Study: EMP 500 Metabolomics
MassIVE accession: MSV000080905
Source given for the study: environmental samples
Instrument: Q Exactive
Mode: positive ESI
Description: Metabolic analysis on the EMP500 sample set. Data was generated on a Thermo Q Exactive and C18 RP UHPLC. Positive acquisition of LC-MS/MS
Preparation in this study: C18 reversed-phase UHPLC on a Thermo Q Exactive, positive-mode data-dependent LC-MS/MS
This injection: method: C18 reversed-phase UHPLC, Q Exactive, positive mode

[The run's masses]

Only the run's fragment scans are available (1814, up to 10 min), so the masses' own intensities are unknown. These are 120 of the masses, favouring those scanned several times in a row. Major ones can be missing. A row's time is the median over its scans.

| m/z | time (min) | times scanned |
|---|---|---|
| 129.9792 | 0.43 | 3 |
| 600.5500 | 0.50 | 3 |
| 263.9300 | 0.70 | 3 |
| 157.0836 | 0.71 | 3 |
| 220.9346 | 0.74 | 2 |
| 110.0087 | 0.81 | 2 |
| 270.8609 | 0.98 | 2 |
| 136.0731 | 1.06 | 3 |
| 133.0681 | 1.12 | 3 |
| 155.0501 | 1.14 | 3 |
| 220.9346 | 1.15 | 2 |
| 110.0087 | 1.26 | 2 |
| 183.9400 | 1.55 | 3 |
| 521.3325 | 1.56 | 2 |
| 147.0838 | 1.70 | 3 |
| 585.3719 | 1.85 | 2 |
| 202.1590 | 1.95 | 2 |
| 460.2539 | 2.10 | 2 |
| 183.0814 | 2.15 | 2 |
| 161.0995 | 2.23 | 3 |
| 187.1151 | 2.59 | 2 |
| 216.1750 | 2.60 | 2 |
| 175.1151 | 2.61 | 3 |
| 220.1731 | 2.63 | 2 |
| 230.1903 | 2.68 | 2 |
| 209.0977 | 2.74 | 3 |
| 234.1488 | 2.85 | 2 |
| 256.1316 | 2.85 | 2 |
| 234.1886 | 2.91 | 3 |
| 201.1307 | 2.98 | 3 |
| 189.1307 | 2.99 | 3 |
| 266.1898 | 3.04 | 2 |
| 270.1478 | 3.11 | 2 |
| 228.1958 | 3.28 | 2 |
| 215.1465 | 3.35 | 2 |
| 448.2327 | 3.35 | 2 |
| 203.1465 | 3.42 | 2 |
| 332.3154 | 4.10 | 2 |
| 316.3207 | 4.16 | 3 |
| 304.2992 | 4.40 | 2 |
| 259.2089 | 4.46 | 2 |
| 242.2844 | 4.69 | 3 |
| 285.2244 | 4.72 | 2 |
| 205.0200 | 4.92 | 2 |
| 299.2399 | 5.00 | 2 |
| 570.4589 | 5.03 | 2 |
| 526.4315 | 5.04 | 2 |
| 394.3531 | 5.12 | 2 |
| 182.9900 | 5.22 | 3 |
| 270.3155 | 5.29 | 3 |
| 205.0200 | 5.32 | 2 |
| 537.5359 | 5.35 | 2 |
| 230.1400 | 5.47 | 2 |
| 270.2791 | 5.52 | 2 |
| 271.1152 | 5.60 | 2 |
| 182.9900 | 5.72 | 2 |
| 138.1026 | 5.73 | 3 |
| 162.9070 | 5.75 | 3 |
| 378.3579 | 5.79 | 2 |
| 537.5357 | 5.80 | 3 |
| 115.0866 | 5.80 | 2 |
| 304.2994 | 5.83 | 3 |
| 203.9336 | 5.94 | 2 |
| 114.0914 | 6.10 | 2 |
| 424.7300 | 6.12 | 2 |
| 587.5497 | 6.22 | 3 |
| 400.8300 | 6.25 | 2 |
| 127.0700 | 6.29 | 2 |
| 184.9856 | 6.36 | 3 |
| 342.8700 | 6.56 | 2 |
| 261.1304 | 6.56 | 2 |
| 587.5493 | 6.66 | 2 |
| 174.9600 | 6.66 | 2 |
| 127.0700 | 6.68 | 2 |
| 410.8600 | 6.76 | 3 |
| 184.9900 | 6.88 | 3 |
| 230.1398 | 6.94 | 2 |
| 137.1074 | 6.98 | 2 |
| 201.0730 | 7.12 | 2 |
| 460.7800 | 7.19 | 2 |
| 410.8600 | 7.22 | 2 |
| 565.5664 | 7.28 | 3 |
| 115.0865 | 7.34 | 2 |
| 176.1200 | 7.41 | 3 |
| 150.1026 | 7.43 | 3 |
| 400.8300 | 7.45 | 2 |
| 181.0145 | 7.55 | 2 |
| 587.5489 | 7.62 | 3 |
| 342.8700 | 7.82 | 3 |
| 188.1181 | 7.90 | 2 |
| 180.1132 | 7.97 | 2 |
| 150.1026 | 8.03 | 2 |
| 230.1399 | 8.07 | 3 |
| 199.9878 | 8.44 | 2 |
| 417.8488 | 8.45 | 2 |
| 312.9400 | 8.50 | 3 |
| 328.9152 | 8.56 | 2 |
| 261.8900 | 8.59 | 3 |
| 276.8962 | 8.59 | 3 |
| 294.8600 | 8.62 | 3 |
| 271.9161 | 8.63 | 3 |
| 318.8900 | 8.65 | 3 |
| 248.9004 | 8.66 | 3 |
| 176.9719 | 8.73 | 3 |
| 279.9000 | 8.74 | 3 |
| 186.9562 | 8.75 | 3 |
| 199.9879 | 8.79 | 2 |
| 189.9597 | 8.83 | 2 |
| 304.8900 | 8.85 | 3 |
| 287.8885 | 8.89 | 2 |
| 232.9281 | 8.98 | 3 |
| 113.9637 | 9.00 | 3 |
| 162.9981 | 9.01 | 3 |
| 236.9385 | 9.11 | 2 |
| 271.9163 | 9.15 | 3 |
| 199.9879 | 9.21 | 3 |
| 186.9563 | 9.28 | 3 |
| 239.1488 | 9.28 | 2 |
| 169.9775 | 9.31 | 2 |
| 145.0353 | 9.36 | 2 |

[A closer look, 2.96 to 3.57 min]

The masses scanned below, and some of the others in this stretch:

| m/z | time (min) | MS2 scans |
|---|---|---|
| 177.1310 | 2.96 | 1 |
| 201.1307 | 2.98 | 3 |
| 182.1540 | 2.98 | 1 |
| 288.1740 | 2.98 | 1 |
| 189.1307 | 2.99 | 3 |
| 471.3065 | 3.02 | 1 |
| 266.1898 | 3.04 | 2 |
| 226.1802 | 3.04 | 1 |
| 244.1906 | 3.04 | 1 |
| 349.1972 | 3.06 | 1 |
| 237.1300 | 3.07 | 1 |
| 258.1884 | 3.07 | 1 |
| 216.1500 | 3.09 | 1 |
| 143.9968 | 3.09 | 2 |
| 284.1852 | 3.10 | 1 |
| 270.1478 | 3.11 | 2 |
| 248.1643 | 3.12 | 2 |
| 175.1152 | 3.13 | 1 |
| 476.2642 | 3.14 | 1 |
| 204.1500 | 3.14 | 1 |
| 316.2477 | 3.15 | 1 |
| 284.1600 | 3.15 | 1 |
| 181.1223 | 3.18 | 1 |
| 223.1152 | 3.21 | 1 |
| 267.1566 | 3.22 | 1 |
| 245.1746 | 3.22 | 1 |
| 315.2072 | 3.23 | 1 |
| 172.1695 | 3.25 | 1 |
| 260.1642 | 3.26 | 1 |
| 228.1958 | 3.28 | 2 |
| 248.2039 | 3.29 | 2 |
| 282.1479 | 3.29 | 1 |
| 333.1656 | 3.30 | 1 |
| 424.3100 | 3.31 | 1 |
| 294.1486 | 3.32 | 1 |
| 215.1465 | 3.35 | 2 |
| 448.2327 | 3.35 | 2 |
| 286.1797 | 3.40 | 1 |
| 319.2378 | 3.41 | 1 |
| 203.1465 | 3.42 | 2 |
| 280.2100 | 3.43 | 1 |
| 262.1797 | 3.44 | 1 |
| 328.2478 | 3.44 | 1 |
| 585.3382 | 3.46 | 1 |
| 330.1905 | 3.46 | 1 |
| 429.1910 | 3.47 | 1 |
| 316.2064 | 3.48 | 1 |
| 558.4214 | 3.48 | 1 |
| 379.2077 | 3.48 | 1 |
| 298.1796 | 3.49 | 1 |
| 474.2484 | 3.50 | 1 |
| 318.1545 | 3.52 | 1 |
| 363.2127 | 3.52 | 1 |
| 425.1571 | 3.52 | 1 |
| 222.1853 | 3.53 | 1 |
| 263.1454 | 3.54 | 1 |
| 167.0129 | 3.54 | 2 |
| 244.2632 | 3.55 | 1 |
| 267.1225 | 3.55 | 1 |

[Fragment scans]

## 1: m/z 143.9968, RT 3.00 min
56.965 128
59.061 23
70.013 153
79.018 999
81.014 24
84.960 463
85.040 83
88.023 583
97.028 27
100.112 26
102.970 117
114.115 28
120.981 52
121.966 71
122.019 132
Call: By mass alone: 79.018 C5H3O+. No formula scored well. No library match.

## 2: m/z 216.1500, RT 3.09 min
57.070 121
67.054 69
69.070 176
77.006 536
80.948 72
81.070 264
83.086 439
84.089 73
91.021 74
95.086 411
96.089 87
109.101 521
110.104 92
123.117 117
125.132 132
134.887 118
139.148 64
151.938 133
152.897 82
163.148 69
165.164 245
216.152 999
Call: Ion C12H23OS+, likely [M+H]+ of C12H22OS; structure open. What was isolated is the M+1 isotope of that ion.

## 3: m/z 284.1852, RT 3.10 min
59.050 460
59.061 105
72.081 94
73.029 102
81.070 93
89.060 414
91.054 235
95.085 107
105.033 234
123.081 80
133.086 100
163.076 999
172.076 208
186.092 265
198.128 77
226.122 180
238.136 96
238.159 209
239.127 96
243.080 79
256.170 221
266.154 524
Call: Best ion formula, uncertain: C15H26NO4+. A better scan would help confirm this.

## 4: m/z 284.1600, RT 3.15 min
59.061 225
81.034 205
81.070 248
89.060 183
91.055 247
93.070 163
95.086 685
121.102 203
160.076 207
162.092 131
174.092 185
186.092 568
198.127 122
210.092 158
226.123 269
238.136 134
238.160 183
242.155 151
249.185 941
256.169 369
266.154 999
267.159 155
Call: By mass alone: 121.102 C9H13+, 95.086 C7H11+, 93.070 C7H9+, 91.055 C7H7+, 89.060 C4H9O2+, 81.070 C6H9+, 81.034 C5H5O+, 59.061 C2H7N2+. Commonly read as 91.055 (benzyl or tropylium), 89.060 (polyethylene glycol unit), though other structures fit. No formula scored well. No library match.

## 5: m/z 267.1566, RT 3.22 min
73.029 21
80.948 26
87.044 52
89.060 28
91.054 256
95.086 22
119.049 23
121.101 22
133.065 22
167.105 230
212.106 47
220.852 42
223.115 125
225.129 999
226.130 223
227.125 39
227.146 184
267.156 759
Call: By mass alone: 87.044 C4H7O2+. No formula scored well. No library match.

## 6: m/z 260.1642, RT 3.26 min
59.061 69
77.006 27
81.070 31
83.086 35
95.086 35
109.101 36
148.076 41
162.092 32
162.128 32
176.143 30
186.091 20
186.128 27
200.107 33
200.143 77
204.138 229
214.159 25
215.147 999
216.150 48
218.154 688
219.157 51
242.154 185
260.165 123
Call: Ion C16H22NO2+, likely [M+H]+ of C16H21NO2; structure open.
Assigned peaks: 148.076 C9H10NO+; 200.143 C14H18N+; 204.138 C13H18NO+; 218.154 C14H20NO+; 242.154 C16H20NO+; 260.165 C16H22NO2+ (precursor)

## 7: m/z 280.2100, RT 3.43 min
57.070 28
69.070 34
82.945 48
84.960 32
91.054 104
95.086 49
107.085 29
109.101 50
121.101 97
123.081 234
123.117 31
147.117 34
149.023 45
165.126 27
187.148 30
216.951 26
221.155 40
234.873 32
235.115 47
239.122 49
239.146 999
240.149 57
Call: By mass alone: 121.101 C9H13+, 109.101 C8H13+, 91.054 C7H7+. No formula scored well. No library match.

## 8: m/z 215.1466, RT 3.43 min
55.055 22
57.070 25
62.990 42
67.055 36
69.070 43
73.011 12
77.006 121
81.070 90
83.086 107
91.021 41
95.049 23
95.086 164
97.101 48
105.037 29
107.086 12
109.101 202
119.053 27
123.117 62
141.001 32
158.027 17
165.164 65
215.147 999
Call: Ion C12H23OS+, likely [M+H]+ of C12H22OS; structure open.
Assigned peaks: 55.055 C4H7+; 57.070 C4H9+; 62.990 CH3OS+; 67.055 C5H7+; 69.070 C5H9+; 73.011 C3H5S+; 77.006 C2H5OS+; 81.070 C6H9+; 83.086 C6H11+; 91.021 C3H7OS+; 95.049 C6H7O+; 95.086 C7H11+; 97.101 C7H13+; 105.037 C4H9OS+; 107.086 C8H11+; 109.101 C8H13+; 119.053 C5H11OS+; 123.117 C9H15+; 165.164 C12H21+; 215.147 C12H23OS+ (precursor)

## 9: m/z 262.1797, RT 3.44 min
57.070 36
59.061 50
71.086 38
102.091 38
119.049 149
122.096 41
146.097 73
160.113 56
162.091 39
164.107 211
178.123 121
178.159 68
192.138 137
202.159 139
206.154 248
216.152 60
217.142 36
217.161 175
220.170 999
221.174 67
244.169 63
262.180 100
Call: Ion C16H24NO2+, likely [M+H]+ of C16H23NO2; structure open.
Assigned peaks: 119.049 C8H7O+; 122.096 C8H12N+; 146.097 C10H12N+; 160.113 C11H14N+; 164.107 C10H14NO+; 178.123 C11H16NO+; 178.159 C12H20N+; 192.138 C12H18NO+; 202.159 C14H20N+; 206.154 C13H20NO+; 220.170 C14H22NO+; 244.169 C16H22NO+; 262.180 C16H24NO2+ (precursor)

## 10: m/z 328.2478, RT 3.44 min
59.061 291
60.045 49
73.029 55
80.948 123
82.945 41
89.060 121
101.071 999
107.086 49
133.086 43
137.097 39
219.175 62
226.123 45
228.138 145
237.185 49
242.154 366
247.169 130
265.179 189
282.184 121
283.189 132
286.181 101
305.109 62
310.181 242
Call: Composition C18H34NO4+; not identified further. A better scan would help confirm this. Some main peaks are unassigned, so the spectrum may be mixed.

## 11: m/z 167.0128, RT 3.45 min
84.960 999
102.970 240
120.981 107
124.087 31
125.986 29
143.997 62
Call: Probably not a sample metabolite as such: calcium adduct ion, CaC5H7N2O2+.

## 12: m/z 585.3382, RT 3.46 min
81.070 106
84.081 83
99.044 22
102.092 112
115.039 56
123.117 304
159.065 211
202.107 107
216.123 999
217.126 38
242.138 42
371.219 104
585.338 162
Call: Best ion formula, uncertain: C29H49N2O10+.
Assigned peaks: 81.070 C6H9+; 84.081 C5H10N+; 102.092 C5H12NO+; 115.039 C5H7O3+; 123.117 C9H15+; 159.065 C7H11O4+; 202.107 C9H16NO4+; 216.123 C10H18NO4+; 242.138 C12H20NO4+; 371.219 C18H31N2O6+; 585.338 C29H49N2O10+ (precursor)

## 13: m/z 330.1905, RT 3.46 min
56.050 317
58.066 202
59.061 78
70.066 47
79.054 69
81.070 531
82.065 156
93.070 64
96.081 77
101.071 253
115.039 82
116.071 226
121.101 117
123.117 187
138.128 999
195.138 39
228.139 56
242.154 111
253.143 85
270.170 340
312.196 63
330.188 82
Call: Ion C16H28NO6+, likely [M+H]+ of C16H27NO6; structure open.
Assigned peaks: 56.050 C3H6N+; 58.066 C3H8N+; 70.066 C4H8N+; 79.054 C6H7+; 81.070 C6H9+; 82.065 C5H8N+; 93.070 C7H9+; 96.081 C6H10N+; 115.039 C5H7O3+; 116.071 C5H10NO2+; 121.101 C9H13+; 123.117 C9H15+; 138.128 C9H16N+; 228.139 C15H18NO+; 253.143 C14H21O4+; 270.170 C14H24NO4+; 330.188 C16H28NO6+ (precursor)

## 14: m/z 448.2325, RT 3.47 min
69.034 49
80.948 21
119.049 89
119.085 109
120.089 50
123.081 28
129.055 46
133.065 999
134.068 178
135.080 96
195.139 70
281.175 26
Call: Ion C24H34NO7+, likely [M+NH4]+ of C24H30O7; structure open.
Assigned peaks: 69.034 C4H5O+; 119.049 C8H7O+; 119.085 C9H11+; 129.055 C6H9O3+; 133.065 C9H9O+; 135.080 C9H11O+; 195.139 C12H19O2+

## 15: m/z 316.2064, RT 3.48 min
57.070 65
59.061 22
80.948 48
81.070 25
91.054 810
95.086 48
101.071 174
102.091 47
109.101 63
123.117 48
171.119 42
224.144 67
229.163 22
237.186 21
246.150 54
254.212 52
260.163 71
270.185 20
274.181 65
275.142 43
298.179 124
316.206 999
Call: Best ion formula, uncertain: C23H26N+.
Assigned peaks: 57.070 C4H9+; 91.054 C7H7+; 95.086 C7H11+; 109.101 C8H13+; 123.117 C9H15+; 224.144 C16H18N+; 316.206 C23H26N+ (precursor)

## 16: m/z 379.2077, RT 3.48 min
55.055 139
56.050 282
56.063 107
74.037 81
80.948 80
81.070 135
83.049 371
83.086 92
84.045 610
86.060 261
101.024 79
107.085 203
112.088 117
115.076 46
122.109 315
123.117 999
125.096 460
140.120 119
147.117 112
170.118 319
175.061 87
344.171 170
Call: Best ion formula, uncertain: C16H31N2O8+.
Assigned peaks: 55.055 C4H7+; 56.050 C3H6N+; 81.070 C6H9+; 83.049 C5H7O+; 83.086 C6H11+; 84.045 C4H6NO+; 86.060 C4H8NO+; 101.024 C4H5O3+; 107.085 C8H11+; 115.076 C6H11O2+; 123.117 C9H15+; 125.096 C8H13O+; 147.117 C11H15+; 170.118 C9H16NO2+; 175.061 C7H11O5+; 344.171 C16H26NO7+

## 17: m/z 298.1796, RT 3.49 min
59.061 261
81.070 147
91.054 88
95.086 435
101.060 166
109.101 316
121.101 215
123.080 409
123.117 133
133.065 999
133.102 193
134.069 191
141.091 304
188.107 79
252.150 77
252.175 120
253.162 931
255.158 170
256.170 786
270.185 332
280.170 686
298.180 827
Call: Composition C19H24NO2+; not identified further. A better scan would help confirm this.
Assigned peaks: 81.070 C6H9+; 91.054 C7H7+; 95.086 C7H11+; 101.060 C5H9O2+; 109.101 C8H13+; 121.101 C9H13+; 123.080 C8H11O+; 123.117 C9H15+; 133.065 C9H9O+; 133.102 C10H13+; 141.091 C8H13O2+; 188.107 C12H14NO+; 252.175 C18H22N+; 256.170 C17H22NO+; 270.185 C18H24NO+; 280.170 C19H22NO+; 298.180 C19H24NO2+ (precursor)

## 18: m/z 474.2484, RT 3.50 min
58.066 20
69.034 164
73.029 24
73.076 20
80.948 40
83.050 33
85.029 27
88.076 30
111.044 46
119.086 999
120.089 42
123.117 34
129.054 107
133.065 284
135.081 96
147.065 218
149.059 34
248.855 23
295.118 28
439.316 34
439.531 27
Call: By mass alone: 135.081 C9H11O+, 119.086 C9H11+, 69.034 C4H5O+. Formula candidates: C26H36NO7+, score 0.42. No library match.

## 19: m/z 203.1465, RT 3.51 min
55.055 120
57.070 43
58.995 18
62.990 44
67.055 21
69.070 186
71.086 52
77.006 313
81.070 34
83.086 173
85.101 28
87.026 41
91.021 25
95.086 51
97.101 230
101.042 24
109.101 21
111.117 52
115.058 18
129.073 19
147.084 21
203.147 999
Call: Ion C11H23OS+, likely [M+H]+ of C11H22OS; structure open.
Assigned peaks: 55.055 C4H7+; 57.070 C4H9+; 58.995 C2H3S+; 62.990 CH3OS+; 67.055 C5H7+; 69.070 C5H9+; 71.086 C5H11+; 77.006 C2H5OS+; 81.070 C6H9+; 83.086 C6H11+; 85.101 C6H13+; 87.026 C4H7S+; 91.021 C3H7OS+; 95.086 C7H11+; 97.101 C7H13+; 101.042 C5H9S+; 109.101 C8H13+; 111.117 C8H15+; 115.058 C6H11S+; 129.073 C7H13S+; 147.084 C7H15OS+; 203.147 C11H23OS+ (precursor)

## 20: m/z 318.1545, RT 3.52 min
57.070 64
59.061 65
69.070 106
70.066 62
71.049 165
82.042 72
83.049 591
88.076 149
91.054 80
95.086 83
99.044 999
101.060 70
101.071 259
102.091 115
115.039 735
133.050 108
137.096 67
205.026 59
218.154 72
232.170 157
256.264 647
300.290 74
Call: Best ion formula, uncertain: C14H24NO7+.
Assigned peaks: 57.070 C4H9+; 69.070 C5H9+; 71.049 C4H7O+; 83.049 C5H7O+; 91.054 C7H7+; 95.086 C7H11+; 99.044 C5H7O2+; 101.060 C5H9O2+; 115.039 C5H7O3+; 133.050 C5H9O4+; 137.096 C9H13O+

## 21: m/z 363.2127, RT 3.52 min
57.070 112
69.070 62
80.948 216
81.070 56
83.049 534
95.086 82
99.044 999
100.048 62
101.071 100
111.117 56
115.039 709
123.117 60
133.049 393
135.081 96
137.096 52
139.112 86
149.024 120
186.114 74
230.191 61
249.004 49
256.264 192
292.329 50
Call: Best ion formula, uncertain: C19H32NaO5+. A better scan would help confirm this.
Assigned peaks: 57.070 C4H9+; 69.070 C5H9+; 81.070 C6H9+; 83.049 C5H7O+; 95.086 C7H11+; 99.044 C5H7O2+; 111.117 C8H15+; 115.039 C5H7O3+; 123.117 C9H15+; 133.049 C5H9O4+; 135.081 C9H11O+; 137.096 C9H13O+; 139.112 C9H15O+; 149.024 C8H5O3+

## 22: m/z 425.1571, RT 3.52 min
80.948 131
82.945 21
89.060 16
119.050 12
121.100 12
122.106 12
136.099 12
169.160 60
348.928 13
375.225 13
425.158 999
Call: Composition C22H26NaO7+; not identified further. Another ion of the same compound would help confirm this.

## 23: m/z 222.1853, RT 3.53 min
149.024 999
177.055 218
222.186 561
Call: Composition C14H24NO+; not identified further. A better scan would help confirm this. Some main peaks are unassigned, so the spectrum may be mixed.

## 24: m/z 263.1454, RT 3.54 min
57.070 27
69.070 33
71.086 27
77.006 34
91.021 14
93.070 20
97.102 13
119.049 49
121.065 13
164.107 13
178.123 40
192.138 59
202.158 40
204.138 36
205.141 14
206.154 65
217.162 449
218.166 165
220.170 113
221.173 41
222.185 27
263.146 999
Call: By mass alone: 71.086 C5H11+, 69.070 C5H9+, 57.070 C4H9+. No formula scored well. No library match.

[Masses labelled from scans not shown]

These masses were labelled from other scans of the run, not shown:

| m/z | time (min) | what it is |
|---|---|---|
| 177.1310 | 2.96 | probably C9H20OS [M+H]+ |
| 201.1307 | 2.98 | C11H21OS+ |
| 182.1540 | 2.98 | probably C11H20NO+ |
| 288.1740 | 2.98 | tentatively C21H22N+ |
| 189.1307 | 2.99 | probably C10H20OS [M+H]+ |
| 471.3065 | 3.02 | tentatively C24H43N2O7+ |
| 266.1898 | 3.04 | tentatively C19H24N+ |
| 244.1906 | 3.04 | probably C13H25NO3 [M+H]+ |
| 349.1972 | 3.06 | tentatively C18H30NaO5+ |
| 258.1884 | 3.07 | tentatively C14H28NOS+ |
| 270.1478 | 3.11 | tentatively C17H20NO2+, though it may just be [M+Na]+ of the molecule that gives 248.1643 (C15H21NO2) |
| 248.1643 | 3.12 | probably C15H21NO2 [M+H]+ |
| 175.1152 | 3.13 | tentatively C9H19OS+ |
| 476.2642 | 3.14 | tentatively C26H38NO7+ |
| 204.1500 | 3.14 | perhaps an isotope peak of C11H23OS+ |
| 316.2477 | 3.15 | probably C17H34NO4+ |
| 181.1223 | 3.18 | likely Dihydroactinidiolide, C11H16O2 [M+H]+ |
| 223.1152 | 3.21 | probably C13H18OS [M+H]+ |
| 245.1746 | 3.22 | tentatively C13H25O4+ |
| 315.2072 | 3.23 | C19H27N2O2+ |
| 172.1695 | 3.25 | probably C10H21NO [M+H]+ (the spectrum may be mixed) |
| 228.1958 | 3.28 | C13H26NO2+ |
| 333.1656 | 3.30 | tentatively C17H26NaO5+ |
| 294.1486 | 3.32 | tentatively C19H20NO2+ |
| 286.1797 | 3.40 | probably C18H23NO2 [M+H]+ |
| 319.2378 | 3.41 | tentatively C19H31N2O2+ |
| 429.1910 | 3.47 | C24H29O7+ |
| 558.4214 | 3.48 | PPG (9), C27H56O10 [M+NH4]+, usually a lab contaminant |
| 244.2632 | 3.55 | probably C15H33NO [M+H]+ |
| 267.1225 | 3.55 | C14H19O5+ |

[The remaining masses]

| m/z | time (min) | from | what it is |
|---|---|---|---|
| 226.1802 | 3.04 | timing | probably [M+H-H2O]+ of the molecule that gives 244.1906 (C13H25NO3) |
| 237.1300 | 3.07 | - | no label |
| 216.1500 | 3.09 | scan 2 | perhaps an isotope peak of C12H23OS+ |
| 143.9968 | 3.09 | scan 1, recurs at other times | no label (perhaps background, or a peak's tail) |
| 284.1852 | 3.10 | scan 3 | tentatively C15H26NO4+ |
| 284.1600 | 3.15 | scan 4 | no label |
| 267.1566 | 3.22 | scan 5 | no label |
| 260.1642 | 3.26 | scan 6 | probably C16H21NO2 [M+H]+ |
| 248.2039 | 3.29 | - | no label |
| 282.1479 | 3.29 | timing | probably [M+Na]+ of the molecule that gives 260.1642 (C16H21NO2) |
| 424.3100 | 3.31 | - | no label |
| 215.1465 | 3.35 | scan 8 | probably C12H22OS [M+H]+ |
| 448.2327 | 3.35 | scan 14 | probably C24H30O7 [M+NH4]+ |
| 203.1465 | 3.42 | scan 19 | probably C11H22OS [M+H]+ |
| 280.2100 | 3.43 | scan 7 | no label |
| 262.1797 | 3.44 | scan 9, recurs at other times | probably C16H23NO2 [M+H]+ (perhaps background, or a peak's tail) |
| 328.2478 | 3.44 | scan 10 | probably C18H34NO4+ (the spectrum may be mixed) |
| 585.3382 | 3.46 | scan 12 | tentatively C29H49N2O10+ |
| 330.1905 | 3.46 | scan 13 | probably C16H27NO6 [M+H]+ |
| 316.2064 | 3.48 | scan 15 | tentatively C23H26N+ |
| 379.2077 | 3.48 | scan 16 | tentatively C16H31N2O8+ |
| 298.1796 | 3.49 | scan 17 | probably C19H24NO2+ |
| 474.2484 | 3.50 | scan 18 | no label |
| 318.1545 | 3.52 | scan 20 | tentatively C14H24NO7+ |
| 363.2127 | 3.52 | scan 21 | tentatively C19H32NaO5+ |
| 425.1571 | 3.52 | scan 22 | probably C22H26NaO7+ |
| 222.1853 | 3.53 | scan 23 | probably C14H24NO+ (the spectrum may be mixed) |
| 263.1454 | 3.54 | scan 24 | no label |
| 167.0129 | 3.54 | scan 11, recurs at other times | probably a calcium adduct ion (perhaps background, or a peak's tail) |

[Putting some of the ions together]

- At 3.04 min, 2 masses probably come from one molecule, C13H25NO3: 244.1906 [M+H]+ and 226.1802 [M+H-H2O]+.
- At 3.26 min, 2 masses probably come from one molecule, C16H21NO2: 260.1642 [M+H]+ and 282.1479 [M+Na]+.